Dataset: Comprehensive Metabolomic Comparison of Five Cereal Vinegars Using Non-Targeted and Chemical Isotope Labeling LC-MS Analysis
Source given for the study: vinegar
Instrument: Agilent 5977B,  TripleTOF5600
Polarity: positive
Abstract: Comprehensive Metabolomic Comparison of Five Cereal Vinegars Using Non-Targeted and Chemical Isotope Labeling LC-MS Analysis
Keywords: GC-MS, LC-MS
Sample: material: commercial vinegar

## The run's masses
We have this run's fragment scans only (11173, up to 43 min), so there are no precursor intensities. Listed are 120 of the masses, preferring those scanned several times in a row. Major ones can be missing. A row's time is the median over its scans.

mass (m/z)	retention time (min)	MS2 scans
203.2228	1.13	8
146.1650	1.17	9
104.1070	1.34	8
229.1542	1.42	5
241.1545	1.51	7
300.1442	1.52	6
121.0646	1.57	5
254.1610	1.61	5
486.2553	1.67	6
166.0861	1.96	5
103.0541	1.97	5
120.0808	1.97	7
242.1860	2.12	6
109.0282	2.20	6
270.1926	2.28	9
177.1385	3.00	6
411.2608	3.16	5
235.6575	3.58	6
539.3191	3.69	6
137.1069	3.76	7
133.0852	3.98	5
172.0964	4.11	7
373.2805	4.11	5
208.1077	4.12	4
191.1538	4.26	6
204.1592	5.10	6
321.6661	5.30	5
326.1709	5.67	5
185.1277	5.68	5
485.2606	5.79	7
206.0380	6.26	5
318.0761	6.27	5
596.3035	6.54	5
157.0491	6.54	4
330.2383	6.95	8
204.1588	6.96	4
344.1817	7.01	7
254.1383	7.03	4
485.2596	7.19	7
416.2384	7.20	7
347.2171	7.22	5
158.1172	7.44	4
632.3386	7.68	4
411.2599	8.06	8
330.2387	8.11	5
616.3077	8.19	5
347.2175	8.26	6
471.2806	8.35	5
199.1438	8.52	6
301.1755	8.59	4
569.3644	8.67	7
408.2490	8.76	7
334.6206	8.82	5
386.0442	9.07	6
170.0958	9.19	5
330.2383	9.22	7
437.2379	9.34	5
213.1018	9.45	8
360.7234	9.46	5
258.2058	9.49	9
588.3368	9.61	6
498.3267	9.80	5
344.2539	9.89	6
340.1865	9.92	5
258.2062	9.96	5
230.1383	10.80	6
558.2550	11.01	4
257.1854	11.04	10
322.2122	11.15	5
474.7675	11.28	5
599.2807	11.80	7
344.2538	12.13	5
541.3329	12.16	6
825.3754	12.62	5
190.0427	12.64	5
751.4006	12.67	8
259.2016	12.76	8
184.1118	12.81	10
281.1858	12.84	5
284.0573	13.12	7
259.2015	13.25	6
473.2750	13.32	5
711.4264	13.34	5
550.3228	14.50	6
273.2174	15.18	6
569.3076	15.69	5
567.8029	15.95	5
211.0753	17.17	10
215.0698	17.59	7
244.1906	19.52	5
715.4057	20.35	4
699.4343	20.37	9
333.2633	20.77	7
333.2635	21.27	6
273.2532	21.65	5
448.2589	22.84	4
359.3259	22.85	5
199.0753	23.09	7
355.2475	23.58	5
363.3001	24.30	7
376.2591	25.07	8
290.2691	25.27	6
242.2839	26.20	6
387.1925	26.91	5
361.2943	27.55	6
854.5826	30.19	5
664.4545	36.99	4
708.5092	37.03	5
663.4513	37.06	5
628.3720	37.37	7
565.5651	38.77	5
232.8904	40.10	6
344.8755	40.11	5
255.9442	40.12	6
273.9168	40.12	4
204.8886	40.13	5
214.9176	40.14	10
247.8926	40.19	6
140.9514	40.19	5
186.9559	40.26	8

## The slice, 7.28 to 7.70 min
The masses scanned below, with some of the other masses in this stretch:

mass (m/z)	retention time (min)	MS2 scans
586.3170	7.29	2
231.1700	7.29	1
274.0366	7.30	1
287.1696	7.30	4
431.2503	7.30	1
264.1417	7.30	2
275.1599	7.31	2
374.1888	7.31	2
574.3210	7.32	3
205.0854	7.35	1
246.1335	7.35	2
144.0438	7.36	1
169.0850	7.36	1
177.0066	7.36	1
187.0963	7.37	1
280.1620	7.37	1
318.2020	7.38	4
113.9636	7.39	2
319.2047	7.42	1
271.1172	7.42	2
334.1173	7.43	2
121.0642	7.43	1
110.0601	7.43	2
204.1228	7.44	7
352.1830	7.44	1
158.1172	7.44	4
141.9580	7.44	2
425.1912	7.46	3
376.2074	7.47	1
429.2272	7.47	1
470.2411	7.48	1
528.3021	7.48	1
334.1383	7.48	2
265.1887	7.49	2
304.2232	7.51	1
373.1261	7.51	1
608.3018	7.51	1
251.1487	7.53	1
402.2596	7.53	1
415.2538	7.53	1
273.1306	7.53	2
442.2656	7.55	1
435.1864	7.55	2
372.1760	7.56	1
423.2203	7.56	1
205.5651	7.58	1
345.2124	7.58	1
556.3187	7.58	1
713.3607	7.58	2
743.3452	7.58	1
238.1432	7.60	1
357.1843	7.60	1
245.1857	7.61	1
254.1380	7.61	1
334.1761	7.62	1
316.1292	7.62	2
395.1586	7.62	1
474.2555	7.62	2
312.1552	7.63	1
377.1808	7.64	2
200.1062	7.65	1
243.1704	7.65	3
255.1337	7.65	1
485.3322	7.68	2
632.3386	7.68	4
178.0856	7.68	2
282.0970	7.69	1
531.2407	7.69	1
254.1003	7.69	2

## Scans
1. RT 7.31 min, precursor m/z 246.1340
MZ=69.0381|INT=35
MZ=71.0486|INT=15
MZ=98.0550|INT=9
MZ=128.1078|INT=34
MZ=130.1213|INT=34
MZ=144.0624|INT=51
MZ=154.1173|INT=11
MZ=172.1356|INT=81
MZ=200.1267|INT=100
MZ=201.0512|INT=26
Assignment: Mass differences fit C2H2O3 to 172.1356. Low-mass fragments fit 128.1078 C7H14NO+.

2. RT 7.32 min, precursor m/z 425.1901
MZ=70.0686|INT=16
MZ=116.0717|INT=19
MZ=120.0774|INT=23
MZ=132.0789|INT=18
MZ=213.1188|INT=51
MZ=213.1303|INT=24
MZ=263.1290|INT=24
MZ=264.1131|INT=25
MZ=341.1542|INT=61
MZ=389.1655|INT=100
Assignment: Ion formula C20H29N2O8+; adduct and structure open. A better scan would help confirm this.

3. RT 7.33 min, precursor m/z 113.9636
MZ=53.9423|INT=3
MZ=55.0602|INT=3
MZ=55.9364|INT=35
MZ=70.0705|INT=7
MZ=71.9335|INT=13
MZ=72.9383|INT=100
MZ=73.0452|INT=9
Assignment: Reads as inorganic or metal-containing ion.

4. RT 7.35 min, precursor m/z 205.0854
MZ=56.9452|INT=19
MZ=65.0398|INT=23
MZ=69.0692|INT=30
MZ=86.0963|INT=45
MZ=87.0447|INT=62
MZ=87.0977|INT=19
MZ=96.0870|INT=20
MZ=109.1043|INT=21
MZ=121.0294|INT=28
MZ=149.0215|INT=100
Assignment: Low-mass fragments fit 87.0447 C4H7O2+, 86.0963 C5H12N+, 69.0692 C5H9+, 65.0398 C5H5+.

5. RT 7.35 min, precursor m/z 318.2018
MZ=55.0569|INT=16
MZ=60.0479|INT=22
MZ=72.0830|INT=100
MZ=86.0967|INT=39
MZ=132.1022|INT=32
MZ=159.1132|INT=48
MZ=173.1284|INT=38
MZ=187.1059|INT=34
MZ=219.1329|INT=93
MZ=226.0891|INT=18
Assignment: Ion formula probably C14H28N3O5+. This spectrum alone may not be enough to confirm it.
Peaks: 86.0967 C5H12N+ | 132.1022 C6H14NO2+ | 159.1132 C7H15N2O2+ | 173.1284 C8H17N2O2+ | 219.1329 C9H19N2O4+ (loss of C5H9NO)

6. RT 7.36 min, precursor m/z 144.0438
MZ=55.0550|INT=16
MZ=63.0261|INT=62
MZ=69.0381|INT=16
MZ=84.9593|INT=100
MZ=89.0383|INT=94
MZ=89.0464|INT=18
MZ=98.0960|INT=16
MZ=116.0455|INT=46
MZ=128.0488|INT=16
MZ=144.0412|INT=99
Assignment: Low-mass fragments fit 89.0383 C7H5+.

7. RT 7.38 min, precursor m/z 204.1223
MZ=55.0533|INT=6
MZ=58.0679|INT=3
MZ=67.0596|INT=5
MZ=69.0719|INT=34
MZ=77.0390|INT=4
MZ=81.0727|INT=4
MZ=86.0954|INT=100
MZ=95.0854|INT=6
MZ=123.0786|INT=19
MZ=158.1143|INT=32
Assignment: Ion formula C9H18NO4+; adduct and structure open. A better scan would help confirm this.
Peaks: 55.0533 C4H7+ | 86.0954 C5H12N+ | 95.0854 C7H11+

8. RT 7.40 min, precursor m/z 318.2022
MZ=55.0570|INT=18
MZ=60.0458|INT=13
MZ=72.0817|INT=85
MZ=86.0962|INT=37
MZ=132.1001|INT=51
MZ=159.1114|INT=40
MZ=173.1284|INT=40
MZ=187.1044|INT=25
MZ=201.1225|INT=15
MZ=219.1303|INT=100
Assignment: Ion formula probably C14H28N3O5+. This spectrum alone may not be enough to confirm it.

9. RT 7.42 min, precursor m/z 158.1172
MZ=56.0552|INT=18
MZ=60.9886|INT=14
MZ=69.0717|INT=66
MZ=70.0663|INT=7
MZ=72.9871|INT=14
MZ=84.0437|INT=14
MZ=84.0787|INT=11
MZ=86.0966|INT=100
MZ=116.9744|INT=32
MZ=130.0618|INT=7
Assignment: Ion formula C8H16NO2+; adduct and structure open. May be an in-source fragment. Much of the strong signal is not assigned to this ion.

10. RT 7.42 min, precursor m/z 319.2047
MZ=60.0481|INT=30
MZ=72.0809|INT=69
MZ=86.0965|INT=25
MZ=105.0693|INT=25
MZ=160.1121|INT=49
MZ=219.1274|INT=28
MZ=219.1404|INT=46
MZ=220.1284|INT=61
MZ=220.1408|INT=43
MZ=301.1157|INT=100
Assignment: Ion formula probably C14H28N3O5+. What was isolated is the M+1 isotope of that ion.

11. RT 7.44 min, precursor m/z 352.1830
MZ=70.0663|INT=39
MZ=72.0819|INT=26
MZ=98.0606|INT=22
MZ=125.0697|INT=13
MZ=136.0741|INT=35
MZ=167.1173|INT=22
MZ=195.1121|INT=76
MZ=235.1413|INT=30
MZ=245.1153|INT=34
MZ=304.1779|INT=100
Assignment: Low-mass fragments fit 72.0819 C4H10N+, 70.0663 C4H8N+.

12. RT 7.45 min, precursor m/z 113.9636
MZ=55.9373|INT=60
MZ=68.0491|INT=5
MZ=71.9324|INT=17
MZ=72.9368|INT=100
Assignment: Reads as inorganic or metal-containing ion.

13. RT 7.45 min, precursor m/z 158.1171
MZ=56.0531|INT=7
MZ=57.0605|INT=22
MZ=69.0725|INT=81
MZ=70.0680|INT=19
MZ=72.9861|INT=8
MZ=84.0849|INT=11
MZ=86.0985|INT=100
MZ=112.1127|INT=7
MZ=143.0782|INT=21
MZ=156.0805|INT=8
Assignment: Ion formula C8H16NO2+; adduct and structure open. May be an in-source fragment. Much of the strong signal is not assigned to this ion.

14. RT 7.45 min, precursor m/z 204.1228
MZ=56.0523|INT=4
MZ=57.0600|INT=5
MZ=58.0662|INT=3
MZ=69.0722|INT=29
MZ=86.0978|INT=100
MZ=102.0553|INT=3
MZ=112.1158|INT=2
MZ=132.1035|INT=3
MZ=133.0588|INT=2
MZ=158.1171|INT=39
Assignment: Ion formula probably C9H18NO4+. This spectrum alone may not be enough to confirm it.

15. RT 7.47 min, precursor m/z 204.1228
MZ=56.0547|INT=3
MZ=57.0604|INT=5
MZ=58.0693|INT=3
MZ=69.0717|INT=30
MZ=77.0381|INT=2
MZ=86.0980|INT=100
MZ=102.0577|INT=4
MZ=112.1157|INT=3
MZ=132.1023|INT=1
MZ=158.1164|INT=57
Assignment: Ion formula probably C9H18NO4+. This spectrum alone may not be enough to confirm it. Much of the strong signal is not assigned to this ion.

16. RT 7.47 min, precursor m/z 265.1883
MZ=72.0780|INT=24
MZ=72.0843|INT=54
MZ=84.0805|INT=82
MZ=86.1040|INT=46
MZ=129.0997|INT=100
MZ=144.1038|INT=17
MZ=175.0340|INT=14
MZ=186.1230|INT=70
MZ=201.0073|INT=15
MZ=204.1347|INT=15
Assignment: Low-mass fragments fit 84.0805 C5H10N+.

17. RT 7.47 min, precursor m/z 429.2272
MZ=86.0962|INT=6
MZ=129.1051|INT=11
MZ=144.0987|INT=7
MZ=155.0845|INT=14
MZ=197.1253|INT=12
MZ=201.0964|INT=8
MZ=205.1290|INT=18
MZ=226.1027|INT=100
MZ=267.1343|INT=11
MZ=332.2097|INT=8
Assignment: Low-mass fragments fit 86.0962 C5H12N+.

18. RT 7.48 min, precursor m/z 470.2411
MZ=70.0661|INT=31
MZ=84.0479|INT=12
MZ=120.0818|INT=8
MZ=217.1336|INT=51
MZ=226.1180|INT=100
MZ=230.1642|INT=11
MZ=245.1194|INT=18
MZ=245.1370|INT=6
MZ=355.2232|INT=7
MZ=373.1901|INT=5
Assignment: Low-mass fragments fit 120.0818 C8H10N+, 70.0661 C4H8N+.

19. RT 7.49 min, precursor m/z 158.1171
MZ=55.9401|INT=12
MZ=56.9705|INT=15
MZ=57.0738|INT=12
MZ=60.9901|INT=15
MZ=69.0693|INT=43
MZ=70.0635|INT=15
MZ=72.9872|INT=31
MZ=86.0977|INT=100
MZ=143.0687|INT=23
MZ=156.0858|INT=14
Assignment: Ion formula probably C8H16NO2+. This spectrum alone may not be enough to confirm it.
Peaks: 69.0693 C5H9+ (loss of C3H7NO2) | 86.0977 C5H12N+ (loss of C3H4O2)

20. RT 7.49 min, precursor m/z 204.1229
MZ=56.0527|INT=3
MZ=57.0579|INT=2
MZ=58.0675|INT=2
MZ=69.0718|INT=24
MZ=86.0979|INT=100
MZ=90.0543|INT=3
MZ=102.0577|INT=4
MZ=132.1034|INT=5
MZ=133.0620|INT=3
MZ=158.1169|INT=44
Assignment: Ion formula probably C9H18NO4+. This spectrum alone may not be enough to confirm it.

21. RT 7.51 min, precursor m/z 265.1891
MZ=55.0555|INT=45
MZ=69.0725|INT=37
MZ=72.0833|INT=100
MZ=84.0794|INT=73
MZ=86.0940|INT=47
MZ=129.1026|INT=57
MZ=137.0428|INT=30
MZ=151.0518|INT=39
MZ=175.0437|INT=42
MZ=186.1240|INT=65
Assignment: Low-mass fragments fit 55.0555 C4H7+.

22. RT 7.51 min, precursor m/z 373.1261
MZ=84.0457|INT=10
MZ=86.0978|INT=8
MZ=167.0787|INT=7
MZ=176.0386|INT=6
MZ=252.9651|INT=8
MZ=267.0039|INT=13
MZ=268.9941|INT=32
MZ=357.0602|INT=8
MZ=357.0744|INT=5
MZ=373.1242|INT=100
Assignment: No annotation.

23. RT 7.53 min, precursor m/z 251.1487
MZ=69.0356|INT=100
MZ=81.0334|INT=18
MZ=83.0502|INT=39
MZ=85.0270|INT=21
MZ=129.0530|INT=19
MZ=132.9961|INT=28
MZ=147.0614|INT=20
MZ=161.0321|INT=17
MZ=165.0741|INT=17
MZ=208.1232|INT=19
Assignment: Low-mass fragments fit 83.0502 C5H7O+.

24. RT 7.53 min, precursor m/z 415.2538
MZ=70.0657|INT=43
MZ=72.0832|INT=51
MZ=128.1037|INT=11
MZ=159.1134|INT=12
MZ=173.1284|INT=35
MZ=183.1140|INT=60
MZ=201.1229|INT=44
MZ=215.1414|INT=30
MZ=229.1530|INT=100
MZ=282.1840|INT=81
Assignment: Ion C19H35N4O6+, likely [M+H]+ of C19H34N4O6; structure open.
Candidates for C19H34N4O6 [M+H]+, with the chance of each: 0.10 CC(C)C(N)C(=O)NC(C(=O)NC(C(=O)N1CCCC1C(=O)O)C(C)C)C(C)O (in silico) | 0.90 other
Peaks: 70.0657 C4H8N+ | 159.1134 C7H15N2O2+ | 173.1284 C8H17N2O2+ | 183.1140 C9H15N2O2+ | 201.1229 C9H17N2O3+ | 215.1414 C13H17N3+•

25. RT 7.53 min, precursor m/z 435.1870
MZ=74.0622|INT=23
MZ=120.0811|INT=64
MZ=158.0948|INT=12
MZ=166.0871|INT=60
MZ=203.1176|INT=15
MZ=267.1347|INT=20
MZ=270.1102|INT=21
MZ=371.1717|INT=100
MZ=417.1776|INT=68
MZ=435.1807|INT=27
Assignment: Ion formula probably C20H27N4O7+. A better scan would help confirm this.
Peaks: 120.0811 C8H10N+ | 166.0871 C9H12NO2+ | 203.1176 C12H15N2O+ | 267.1347 C13H19N2O4+ | 371.1717 C19H23N4O4+ (loss of CH2O2 + H2O) | 417.1776 C20H25N4O6+ (loss of H2O)

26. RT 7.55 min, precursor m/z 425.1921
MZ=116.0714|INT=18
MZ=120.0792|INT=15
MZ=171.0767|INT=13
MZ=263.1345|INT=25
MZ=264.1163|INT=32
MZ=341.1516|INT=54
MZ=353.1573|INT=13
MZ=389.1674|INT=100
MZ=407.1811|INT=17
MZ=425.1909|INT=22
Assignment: Ion C20H29N2O8+, likely [M+H]+ of C20H28N2O8; structure open. Class: Carboxylic acids and derivatives.
Candidates for C20H28N2O8 [M+H]+, with the chance of each: 0.10 O=C(CNC(Cc1ccccc1)C(=O)N1CCCC1C(=O)O)C(O)C(O)C(O)CO (in silico) | 0.03 O=C(O)C1CCCN1C(=O)C(Cc1ccccc1)NCC1(O)OC(CO)C(O)C1O (in silico) | 0.87 other
Peaks: 116.0714 C5H10NO2+ | 171.0767 C7H11N2O3+ | 264.1163 C18H16O2+• | 341.1516 C19H21N2O4+ | 353.1573 C18H25O7+ (loss of C2H4N2O) | 407.1811 C20H27N2O7+ (loss of H2O) | 425.1909 C20H29N2O8+ precursor

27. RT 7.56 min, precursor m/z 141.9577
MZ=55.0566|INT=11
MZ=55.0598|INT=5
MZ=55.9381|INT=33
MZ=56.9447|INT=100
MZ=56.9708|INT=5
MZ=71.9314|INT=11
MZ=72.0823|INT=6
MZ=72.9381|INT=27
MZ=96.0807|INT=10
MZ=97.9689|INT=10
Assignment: Reads as inorganic or metal-containing ion.

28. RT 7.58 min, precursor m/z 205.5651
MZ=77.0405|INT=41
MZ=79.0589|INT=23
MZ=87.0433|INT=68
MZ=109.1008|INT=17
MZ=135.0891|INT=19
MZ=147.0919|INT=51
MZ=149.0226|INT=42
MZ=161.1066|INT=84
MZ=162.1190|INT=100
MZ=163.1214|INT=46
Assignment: No confident match or formula.

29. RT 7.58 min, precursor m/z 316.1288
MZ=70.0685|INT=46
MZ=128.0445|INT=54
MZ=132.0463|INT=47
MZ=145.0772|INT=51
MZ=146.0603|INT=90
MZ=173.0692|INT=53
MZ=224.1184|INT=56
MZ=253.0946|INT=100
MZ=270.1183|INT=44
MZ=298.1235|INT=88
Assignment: Ion C16H18N3O4+, likely [M+H]+ of C16H17N3O4; structure open.
Candidates for C16H17N3O4 [M+H]+, with the chance of each: 0.34 Asperochramide D, O=C1NC(CC2(O)C(=O)Nc3ccccc32)C(=O)N2CCCC12 | 0.03 O=C1C2CC3(O)c4cccc(O)c4NC3N2C(=O)C2CCCN12 (in silico) | 0.63 other
Peaks: 128.0445 C4H6N3O2+ | 145.0772 C9H9N2+ | 146.0603 C9H8NO+ | 224.1184 C14H14N3+ (loss of C2H4O4)

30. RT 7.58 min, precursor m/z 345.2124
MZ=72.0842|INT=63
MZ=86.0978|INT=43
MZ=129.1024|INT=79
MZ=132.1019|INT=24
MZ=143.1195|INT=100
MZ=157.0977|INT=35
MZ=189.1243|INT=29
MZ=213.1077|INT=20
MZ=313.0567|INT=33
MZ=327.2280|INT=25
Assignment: Ion formula probably C15H29N4O5+.

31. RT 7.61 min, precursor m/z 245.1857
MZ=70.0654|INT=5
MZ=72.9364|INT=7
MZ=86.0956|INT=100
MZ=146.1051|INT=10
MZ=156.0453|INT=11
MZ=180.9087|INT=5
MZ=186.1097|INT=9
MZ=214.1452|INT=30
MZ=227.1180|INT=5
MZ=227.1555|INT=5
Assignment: Ion C12H25N2O3+, likely [M+H]+ of C12H24N2O3; structure open. Class: Carboxylic acids and derivatives.
Peaks: 70.0654 C4H8N+ | 86.0956 C5H12N+ | 214.1452 C11H20NO3+ (loss of CH5N)

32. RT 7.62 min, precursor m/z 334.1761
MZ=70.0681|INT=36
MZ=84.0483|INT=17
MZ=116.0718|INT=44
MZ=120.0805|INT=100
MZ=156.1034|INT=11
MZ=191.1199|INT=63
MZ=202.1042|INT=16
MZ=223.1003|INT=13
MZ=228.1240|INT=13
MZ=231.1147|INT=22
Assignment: Ion formula probably C17H24N3O4+.
Peaks: 116.0718 C5H10NO2+ | 120.0805 C8H10N+ | 223.1003 C15H13NO+• | 228.1240 C11H18NO4+ | 231.1147 C13H15N2O2+

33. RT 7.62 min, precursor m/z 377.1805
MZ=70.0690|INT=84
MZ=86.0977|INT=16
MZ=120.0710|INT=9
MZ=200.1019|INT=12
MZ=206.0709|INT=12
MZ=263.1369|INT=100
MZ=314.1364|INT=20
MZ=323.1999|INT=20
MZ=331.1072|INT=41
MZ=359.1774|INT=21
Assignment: Ion formula probably C18H25N4O5+. A better scan would help confirm this.

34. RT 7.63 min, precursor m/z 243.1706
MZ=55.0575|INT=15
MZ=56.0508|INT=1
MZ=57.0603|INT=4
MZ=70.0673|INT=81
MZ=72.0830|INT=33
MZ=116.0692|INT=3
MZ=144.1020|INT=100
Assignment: Tentatively CCOC(=O)C1CCCN1C(=O)C(N)C(C)C or a related isomer (C12H22N2O3, [M+H]+). Much of the strong signal is not assigned to this ion.

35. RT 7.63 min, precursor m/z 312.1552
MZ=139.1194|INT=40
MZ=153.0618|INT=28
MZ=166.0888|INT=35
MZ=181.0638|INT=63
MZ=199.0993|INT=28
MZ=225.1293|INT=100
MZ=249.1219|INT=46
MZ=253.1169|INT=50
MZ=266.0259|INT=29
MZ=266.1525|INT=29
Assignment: Ion C14H22N3O5+, likely [M+H]+ of C14H21N3O5; structure open. Much of the strong signal is not assigned to this ion.

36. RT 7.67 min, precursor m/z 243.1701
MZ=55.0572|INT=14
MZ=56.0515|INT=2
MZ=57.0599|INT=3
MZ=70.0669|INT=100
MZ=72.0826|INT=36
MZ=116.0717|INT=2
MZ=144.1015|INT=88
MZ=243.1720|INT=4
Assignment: Ion formula C12H23N2O3+; adduct and structure open. Much of the strong signal is not assigned to this ion.

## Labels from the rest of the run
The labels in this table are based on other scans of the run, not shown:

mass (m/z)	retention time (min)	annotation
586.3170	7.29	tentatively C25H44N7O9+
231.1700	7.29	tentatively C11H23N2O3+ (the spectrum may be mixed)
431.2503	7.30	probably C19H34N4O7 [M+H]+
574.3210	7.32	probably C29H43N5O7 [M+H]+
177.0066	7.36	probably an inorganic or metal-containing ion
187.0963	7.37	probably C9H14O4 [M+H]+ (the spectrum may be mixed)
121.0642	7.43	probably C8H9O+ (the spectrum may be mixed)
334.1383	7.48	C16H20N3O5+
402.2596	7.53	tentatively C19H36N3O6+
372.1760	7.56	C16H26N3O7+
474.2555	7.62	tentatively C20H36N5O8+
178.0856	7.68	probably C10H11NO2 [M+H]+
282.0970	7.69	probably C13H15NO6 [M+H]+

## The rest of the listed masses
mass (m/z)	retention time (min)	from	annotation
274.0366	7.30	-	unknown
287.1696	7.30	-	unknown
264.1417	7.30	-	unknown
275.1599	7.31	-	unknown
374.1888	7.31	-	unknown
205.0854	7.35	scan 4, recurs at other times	unknown (perhaps background, or a peak's tail)
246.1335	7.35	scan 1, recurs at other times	unknown (perhaps background, or a peak's tail)
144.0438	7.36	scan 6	unknown
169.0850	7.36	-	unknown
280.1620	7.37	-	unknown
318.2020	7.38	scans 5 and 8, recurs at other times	tentatively C14H28N3O5+ (perhaps background, or a peak's tail)
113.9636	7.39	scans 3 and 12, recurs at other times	probably an inorganic or metal-containing ion (perhaps background, or a peak's tail)
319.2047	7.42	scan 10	perhaps an isotope peak of C14H28N3O5+
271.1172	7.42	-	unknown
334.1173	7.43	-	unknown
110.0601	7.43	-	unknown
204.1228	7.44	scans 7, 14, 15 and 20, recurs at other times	probably C9H18NO4+ (perhaps background, or a peak's tail)
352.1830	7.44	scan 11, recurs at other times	unknown (perhaps background, or a peak's tail)
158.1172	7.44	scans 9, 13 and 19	probably C8H16NO2+ (the spectrum may be mixed)
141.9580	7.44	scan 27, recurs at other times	probably an inorganic or metal-containing ion (perhaps background, or a peak's tail)
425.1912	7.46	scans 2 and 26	probably C20H28N2O8 [M+H]+
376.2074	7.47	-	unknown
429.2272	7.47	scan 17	unknown
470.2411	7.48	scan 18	unknown
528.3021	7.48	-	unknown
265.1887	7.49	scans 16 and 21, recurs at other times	unknown (perhaps background, or a peak's tail)
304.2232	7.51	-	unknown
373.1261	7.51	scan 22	unknown
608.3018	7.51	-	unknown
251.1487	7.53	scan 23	unknown
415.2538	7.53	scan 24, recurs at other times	probably C19H34N4O6 [M+H]+ (perhaps background, or a peak's tail)
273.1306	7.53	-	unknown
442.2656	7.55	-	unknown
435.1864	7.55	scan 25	tentatively C20H27N4O7+
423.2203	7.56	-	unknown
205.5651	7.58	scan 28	unknown
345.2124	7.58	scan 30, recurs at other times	tentatively C15H29N4O5+ (perhaps background, or a peak's tail)
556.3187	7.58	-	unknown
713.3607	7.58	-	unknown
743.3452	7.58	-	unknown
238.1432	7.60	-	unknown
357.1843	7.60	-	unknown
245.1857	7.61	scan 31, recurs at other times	probably C12H24N2O3 [M+H]+ (perhaps background, or a peak's tail)
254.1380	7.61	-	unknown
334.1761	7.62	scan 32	tentatively C17H24N3O4+
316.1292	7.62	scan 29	probably C16H17N3O4 [M+H]+
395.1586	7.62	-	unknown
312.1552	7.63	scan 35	probably C14H21N3O5 [M+H]+ (the spectrum may be mixed)
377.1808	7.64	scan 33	tentatively C18H25N4O5+
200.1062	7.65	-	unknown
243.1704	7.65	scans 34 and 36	tentatively CCOC(=O)C1CCCN1C(=O)C(N)C(C)C or an isomer, C12H22N2O3 [M+H]+ (the spectrum may be mixed)
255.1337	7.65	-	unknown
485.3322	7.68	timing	probably [2M+H]+ of the molecule that gives 243.1704 (tentatively CCOC(=O)C1CCCN1C(=O)C(N)C(C)C or an isomer)
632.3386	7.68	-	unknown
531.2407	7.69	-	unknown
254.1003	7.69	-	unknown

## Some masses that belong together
- At 7.65 min, 2 masses probably come from one molecule, tentatively CCOC(=O)C1CCCN1C(=O)C(N)C(C)C or an isomer (C12H22N2O3): 243.1704 [M+H]+ and 485.3322 [2M+H]+.